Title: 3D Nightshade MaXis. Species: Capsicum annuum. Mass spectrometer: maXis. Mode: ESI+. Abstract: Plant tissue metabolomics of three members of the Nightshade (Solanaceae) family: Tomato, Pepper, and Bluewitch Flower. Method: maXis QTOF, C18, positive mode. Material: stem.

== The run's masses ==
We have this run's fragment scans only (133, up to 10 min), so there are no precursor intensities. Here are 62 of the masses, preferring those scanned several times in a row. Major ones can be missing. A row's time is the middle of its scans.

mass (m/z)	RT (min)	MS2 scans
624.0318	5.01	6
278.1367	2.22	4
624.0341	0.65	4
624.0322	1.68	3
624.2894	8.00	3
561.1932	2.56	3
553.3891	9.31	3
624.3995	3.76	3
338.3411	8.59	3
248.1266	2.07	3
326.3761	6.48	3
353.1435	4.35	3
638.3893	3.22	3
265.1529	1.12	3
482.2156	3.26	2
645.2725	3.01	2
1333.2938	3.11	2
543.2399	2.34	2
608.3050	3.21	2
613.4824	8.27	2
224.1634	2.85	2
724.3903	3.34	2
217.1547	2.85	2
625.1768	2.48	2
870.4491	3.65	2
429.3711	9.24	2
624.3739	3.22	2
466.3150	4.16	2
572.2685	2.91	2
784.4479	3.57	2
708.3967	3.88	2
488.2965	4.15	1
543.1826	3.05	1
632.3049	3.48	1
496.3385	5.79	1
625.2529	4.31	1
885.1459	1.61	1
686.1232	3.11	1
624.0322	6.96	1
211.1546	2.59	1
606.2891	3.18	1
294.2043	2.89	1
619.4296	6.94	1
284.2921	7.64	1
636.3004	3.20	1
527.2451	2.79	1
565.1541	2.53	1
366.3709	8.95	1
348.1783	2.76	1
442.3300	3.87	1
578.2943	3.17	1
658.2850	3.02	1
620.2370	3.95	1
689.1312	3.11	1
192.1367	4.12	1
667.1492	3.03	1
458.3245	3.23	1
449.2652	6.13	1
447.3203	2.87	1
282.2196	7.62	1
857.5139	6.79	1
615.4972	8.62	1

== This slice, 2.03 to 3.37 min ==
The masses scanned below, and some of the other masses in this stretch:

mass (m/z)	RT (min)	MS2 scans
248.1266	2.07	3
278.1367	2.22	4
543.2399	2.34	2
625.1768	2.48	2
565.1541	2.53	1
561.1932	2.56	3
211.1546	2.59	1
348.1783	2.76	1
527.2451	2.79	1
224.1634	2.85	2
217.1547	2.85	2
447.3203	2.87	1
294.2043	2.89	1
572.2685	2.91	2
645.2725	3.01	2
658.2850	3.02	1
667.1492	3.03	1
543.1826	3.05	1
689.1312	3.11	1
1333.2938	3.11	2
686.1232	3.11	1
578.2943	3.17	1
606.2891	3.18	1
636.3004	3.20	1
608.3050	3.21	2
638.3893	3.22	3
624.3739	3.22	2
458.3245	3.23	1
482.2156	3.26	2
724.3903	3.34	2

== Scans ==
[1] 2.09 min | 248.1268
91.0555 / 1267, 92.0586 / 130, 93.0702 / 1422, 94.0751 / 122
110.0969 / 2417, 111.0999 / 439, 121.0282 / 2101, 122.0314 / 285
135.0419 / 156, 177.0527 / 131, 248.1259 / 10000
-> Likely formula C14H17NO3 ([M+H]+, ion C14H18NO3+). (p = 0.99). Class: Benzene and substituted derivatives.
Structure candidates for C14H17NO3 [M+H]+, most likely first: [(1S,5R)-8-azabicyclo[3.2.1]octan-3-yl] 4-hydroxybenzoate, O=C(OC1CC2CCC(C1)N2)c1ccc(O)cc1 (in silico), p=10%; O=C(OC1CC2CCC(C1)N2)c1cccc(O)c1 (in silico), p=6%; O=C(OC1CC2CCC(C1)N2)c1ccccc1O (in silico), p=3%; other, p=81%
Peak formulas, by exact mass: 91.0555: C7H7+; 93.0702: C7H9+; 110.0969: C7H12N+; 121.0282: C7H5O2+; 248.1259: C14H18NO3+ precursor

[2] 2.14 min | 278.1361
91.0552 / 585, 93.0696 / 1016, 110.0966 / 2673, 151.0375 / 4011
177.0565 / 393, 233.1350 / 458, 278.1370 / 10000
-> Tentatively Convolidine, COc1cc(C(=O)OC2CC3CCC(C2)N3)ccc1O (C15H19NO4, [M+H]+).

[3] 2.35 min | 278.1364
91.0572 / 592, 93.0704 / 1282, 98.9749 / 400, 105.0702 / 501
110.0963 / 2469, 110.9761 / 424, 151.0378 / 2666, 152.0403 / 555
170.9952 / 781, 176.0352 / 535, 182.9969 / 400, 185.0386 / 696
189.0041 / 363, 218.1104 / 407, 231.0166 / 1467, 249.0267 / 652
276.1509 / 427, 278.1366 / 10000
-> [M+H]+ of C15H19NO4; a weak lead is Convolidine, COc1cc(C(=O)OC2CC3CCC(C2)N3)ccc1O or something close to it. A better scan would help confirm this. (p = 0.69).
Structure candidates for C15H19NO4 [M+H]+, most likely first: Convolidine, COc1cc(C(=O)OC2CC3CCC(C2)N3)ccc1O, p=39%; other, p=61%
Peak formulas, by exact mass: 93.0704: C7H9+; 105.0702: C8H9+; 110.0963: C7H12N+; 151.0378: C8H7O3+; 176.0352: C9H6NO3+; 278.1366: C15H20NO4+ precursor

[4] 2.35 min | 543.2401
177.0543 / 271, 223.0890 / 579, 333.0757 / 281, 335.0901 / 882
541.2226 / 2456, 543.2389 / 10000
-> Ion formula C24H40NaO12+; adduct and structure open. A better scan would help confirm this.

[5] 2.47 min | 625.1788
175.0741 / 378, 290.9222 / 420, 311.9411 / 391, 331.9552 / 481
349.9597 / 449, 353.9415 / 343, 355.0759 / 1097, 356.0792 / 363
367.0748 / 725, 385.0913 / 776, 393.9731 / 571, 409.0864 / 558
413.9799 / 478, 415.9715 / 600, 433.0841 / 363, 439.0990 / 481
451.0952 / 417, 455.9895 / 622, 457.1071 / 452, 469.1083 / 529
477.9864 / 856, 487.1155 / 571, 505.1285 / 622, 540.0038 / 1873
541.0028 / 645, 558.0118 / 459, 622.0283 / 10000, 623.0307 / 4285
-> Ion formula C28H33O16+; adduct and structure open. Some main peaks are unassigned, so the spectrum may be mixed.

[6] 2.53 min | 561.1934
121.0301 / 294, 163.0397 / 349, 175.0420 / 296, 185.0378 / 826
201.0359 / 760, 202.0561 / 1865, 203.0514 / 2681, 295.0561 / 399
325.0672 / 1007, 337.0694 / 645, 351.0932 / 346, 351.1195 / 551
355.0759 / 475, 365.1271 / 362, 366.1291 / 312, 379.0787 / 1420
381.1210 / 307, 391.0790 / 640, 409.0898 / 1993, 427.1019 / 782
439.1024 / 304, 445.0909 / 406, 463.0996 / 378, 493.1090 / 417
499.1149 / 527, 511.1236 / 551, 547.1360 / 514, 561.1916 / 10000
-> [M+Na]+ of C26H34O12; a weak lead is COc1cc(C(OC2OC(CO)C(O)C(O)C2O)C(CO)Oc2ccc(C=CCO)cc2OC)ccc1O or something close to it. (p = 0.50).
Peak formulas, by exact mass: 163.0397: C9H7O3+; 201.0359: C6H10NaO6+; 203.0514: C6H12NaO6+; 325.0672: C16H14NaO6+; 337.0694: C17H14NaO6+; 351.0932: C13H19O11+; 351.1195: C19H20NaO5+; 355.0759: C17H16NaO7+; 381.1210: C18H21O9+; 427.1019: C20H20NaO9+; 561.1916: C26H34NaO12+ precursor

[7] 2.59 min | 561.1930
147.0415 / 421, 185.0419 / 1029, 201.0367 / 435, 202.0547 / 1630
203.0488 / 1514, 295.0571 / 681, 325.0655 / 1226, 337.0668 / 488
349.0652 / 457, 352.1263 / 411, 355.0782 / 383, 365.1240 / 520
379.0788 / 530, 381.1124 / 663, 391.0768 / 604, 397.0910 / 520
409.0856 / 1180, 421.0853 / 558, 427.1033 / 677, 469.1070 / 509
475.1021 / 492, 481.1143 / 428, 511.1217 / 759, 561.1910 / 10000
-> Ion formula C26H34NaO12+; adduct and structure open. (p = 0.97).
Peak formulas, by exact mass: 147.0415: C7H8NaO2+; 185.0419: C6H10NaO5+; 201.0367: C6H10NaO6+; 295.0571: C15H12NaO5+; 325.0655: C16H14NaO6+; 337.0668: C17H14NaO6+; 355.0782: C17H16NaO7+; 365.1240: C18H21O8+; 397.0910: C19H18NaO8+; 561.1910: C26H34NaO12+ precursor

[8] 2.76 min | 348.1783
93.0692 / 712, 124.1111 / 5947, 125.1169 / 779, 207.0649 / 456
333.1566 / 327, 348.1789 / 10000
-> Likely formula C19H25NO5 ([M+H]+, ion C19H26NO5+). (p = 0.92).
Structure candidates for C19H25NO5 [M+H]+, most likely first: COc1cc(C=CC(=O)OC2CC3CCC(C2)N3C)cc(OC)c1O (in silico), p=18%; CC(=O)Oc1cccc(C(CO)C(=O)OC2CC3CCC(C2)N3C)c1, p=3%; other, p=79%
Peak formulas, by exact mass: 93.0692: C7H9+; 124.1111: C8H14N+; 207.0649: C11H11O4+; 348.1789: C19H26NO5+ precursor

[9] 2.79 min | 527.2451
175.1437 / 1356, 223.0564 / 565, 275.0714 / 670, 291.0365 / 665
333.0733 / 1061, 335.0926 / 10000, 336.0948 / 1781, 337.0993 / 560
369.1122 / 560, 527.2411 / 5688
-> Ion formula probably C24H40NaO11+. (p = 0.54).
Peak formulas, by exact mass: 223.0564: C9H12NaO5+; 291.0365: C10H11O10+; 335.0926: C11H20NaO10+; 527.2411: C24H40NaO11+ precursor

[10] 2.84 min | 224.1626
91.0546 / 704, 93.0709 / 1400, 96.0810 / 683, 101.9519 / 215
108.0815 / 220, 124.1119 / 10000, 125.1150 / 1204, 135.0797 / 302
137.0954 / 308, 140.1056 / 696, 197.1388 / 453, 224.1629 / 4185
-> Tentatively Tropigline, CC=C(C)C(=O)OC1CC2CCC(C1)N2C (C13H21NO2, [M+H]+). (p = 0.59). Class: Tropane alkaloids.
Structure candidates for C13H21NO2 [M+H]+, most likely first: Tropigline, CC=C(C)C(=O)OC1CC2CCC(C1)N2C, p=59%; CC=C(C)C(=O)OC12CCCC(CC1)N2C, p=5%; other, p=36%
Peak formulas, by exact mass: 91.0546: C7H7+; 93.0709: C7H9+; 96.0810: C6H10N+; 124.1119: C8H14N+; 140.1056: C8H14NO+; 224.1629: C13H22NO2+ precursor

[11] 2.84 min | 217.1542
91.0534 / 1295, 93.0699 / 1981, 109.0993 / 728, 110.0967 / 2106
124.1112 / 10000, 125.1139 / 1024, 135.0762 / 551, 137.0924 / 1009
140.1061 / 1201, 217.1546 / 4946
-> Ranked ion formulas (unconfirmed): C10H21N2O3+ 0.77. If right, neutral C10H20N2O3, [M+H]+. If C10H21N2O3+: peaks explained: 140.1061 C8H14NO+, 137.0924 C4H13N2O3+, 135.0762 C4H11N2O3+, 124.1112 C8H14N+, 110.0967 C7H12N+, 93.0699 C7H9+, 91.0534 C7H7+.

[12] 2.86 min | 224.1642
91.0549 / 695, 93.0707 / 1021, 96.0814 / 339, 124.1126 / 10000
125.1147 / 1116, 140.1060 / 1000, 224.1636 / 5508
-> Tentative: Tropigline (C13H21NO2, [M+H]+), CC=C(C)C(=O)OC1CC2CCC(C1)N2C, or a close isomer. (Alkaloids and derivatives / Tropane alkaloids).
Peak formulas, by exact mass: 91.0549: C7H7+; 93.0707: C7H9+; 96.0814: C6H10N+; 124.1126: C8H14N+; 224.1636: C13H22NO2+ precursor

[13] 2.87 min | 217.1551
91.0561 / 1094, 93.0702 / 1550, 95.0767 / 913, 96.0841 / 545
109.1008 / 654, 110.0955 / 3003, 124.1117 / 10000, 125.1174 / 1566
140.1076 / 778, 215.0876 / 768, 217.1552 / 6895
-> By mass alone: 124.1117 C8H14N+, 109.1008 C8H13+, 93.0702 C7H9+. Ranked ion formulas (unconfirmed): C10H21N2O3+ 0.43.

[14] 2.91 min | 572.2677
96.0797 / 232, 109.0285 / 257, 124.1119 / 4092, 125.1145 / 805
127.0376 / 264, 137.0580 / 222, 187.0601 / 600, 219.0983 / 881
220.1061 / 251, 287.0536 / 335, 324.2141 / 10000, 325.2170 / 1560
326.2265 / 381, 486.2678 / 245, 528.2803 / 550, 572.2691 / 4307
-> By mass alone: 124.1119 C8H14N+. Ranked ion formulas (unconfirmed): C25H43NNaO12+ 0.09.

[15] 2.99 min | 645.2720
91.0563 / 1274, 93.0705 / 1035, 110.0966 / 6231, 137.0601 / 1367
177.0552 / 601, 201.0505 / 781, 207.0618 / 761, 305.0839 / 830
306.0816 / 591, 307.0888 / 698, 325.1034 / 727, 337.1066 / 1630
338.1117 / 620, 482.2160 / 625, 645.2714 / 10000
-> By mass alone: 110.0966 C7H12N+, 93.0705 C7H9+.

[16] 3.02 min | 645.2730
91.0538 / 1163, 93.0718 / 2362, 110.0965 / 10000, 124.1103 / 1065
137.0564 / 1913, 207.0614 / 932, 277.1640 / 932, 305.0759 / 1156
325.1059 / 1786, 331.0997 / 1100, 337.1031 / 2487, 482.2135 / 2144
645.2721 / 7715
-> By mass alone: 110.0965 C7H12N+, 91.0538 C7H7+.

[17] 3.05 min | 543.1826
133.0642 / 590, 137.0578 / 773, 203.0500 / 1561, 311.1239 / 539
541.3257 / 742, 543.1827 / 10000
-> Ion formula C26H32NaO11+; adduct and structure open. (p = 0.90).
Peak formulas, by exact mass: 133.0642: C9H9O+; 137.0578: C6H10NaO2+; 311.1239: C17H20NaO4+; 543.1827: C26H32NaO11+ precursor

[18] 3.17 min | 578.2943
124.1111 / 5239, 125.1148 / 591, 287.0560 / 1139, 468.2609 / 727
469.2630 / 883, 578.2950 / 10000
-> Ranked ion formulas (unconfirmed): C30H44NO10+ 0.11.

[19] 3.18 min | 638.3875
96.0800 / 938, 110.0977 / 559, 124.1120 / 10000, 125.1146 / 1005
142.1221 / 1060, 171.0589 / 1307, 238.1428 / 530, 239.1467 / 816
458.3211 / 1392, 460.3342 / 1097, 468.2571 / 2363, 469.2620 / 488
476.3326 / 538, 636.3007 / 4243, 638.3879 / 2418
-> Losses from the precursor: C6H12O6 to 458.3211. By mass alone: 124.1120 C8H14N+.

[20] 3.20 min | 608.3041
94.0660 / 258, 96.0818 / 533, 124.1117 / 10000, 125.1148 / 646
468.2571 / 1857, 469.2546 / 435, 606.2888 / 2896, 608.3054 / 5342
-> By mass alone: 124.1117 C8H14N+, 96.0818 C6H10N+. Ranked ion formulas (unconfirmed): C31H46NO11+ 0.13.

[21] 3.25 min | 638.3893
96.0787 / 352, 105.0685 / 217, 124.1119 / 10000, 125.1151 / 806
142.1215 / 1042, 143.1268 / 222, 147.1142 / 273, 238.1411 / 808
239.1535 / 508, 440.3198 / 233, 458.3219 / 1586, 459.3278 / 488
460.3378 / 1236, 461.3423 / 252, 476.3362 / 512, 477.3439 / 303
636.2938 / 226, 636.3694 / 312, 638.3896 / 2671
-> By mass alone: 124.1119 C8H14N+. Ranked ion formulas (unconfirmed): C34H56NO10+ 0.24.

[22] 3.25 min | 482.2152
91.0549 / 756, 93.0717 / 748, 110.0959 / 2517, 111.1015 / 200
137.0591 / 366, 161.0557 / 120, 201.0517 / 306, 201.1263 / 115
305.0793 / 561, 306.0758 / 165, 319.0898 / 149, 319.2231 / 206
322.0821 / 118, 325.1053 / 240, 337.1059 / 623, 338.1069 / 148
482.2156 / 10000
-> Likely formula C27H31NO7 ([M+H]+, ion C27H32NO7+). (p = 0.93).
Structure candidates for C27H31NO7 [M+H]+, most likely first: COc1cc(C2Oc3c(OC)cc(C=CC(=O)OC4CC5CCC(C4)N5)cc3C2CO)ccc1O (in silico), p=22%; other, p=78%
Peak formulas, by exact mass: 91.0549: C7H7+; 110.0959: C7H12N+; 137.0591: C8H9O2+; 201.1263: C14H17O+; 305.0793: C19H13O4+; 306.0758: C18H12NO4+; 325.1053: C19H17O5+; 337.1059: C20H17O5+; 482.2156: C27H32NO7+ precursor

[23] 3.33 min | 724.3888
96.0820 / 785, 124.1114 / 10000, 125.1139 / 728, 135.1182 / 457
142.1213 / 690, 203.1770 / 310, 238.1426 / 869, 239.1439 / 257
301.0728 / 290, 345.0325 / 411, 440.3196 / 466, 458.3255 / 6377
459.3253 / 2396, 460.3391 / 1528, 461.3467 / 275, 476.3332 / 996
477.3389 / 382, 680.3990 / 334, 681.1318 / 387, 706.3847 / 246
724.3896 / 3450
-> Ion formula probably C37H58NO13+. (p = 0.58).
Peak formulas, by exact mass: 96.0820: C6H10N+; 124.1114: C8H14N+; 142.1213: C8H16NO+; 238.1426: C13H20NO3+; 440.3196: C21H46NO8+; 458.3255: C28H44NO4+; 724.3896: C37H58NO13+ precursor

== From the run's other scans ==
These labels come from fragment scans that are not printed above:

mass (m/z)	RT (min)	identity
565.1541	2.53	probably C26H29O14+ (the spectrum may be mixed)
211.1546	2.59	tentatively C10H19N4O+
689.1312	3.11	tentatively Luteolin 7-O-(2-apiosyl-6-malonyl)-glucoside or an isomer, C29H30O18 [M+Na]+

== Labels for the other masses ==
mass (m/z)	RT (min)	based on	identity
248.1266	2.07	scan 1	probably C14H17NO3 [M+H]+
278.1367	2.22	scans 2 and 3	tentatively Convolidine, C15H19NO4 [M+H]+
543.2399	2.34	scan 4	probably C24H40NaO12+
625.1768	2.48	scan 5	probably C28H33O16+ (the spectrum may be mixed)
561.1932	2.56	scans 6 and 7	tentatively COc1cc(C(OC2OC(CO)C(O)C(O)C2O)C(CO)Oc2ccc(C=CCO)cc2OC)ccc1O or an isomer, C26H34O12 [M+Na]+
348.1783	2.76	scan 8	probably C19H25NO5 [M+H]+
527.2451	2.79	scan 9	tentatively C24H40NaO11+
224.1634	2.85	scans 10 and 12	tentatively Tropigline, C13H21NO2 [M+H]+
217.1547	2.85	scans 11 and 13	unlabelled
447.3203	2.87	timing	probably [2M+H]+ of the molecule that gives 224.1634 (tentatively Tropigline)
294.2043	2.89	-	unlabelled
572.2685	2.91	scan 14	unlabelled
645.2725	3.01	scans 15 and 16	unlabelled
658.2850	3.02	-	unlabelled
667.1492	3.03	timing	probably [M+H]+ of the molecule that gives 689.1312 (tentatively Luteolin 7-O-(2-apiosyl-6-malonyl)-glucoside or an isomer)
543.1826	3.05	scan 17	C26H32NaO11+
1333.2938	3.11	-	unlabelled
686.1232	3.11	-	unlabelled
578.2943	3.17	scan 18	unlabelled
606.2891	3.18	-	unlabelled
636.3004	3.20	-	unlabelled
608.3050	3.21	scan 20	unlabelled
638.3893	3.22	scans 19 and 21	unlabelled
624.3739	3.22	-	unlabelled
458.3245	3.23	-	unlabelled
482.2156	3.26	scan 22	probably C27H31NO7 [M+H]+
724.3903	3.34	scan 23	tentatively C37H58NO13+

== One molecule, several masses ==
- At 2.85 min, 2 masses probably come from one molecule, tentatively Tropigline (C13H21NO2): 224.1634 [M+H]+ and 447.3203 [2M+H]+.
- At 3.11 min, 2 masses probably come from one molecule, tentatively Luteolin 7-O-(2-apiosyl-6-malonyl)-glucoside or an isomer (C29H30O18): 689.1312 [M+Na]+ and 667.1492 [M+H]+.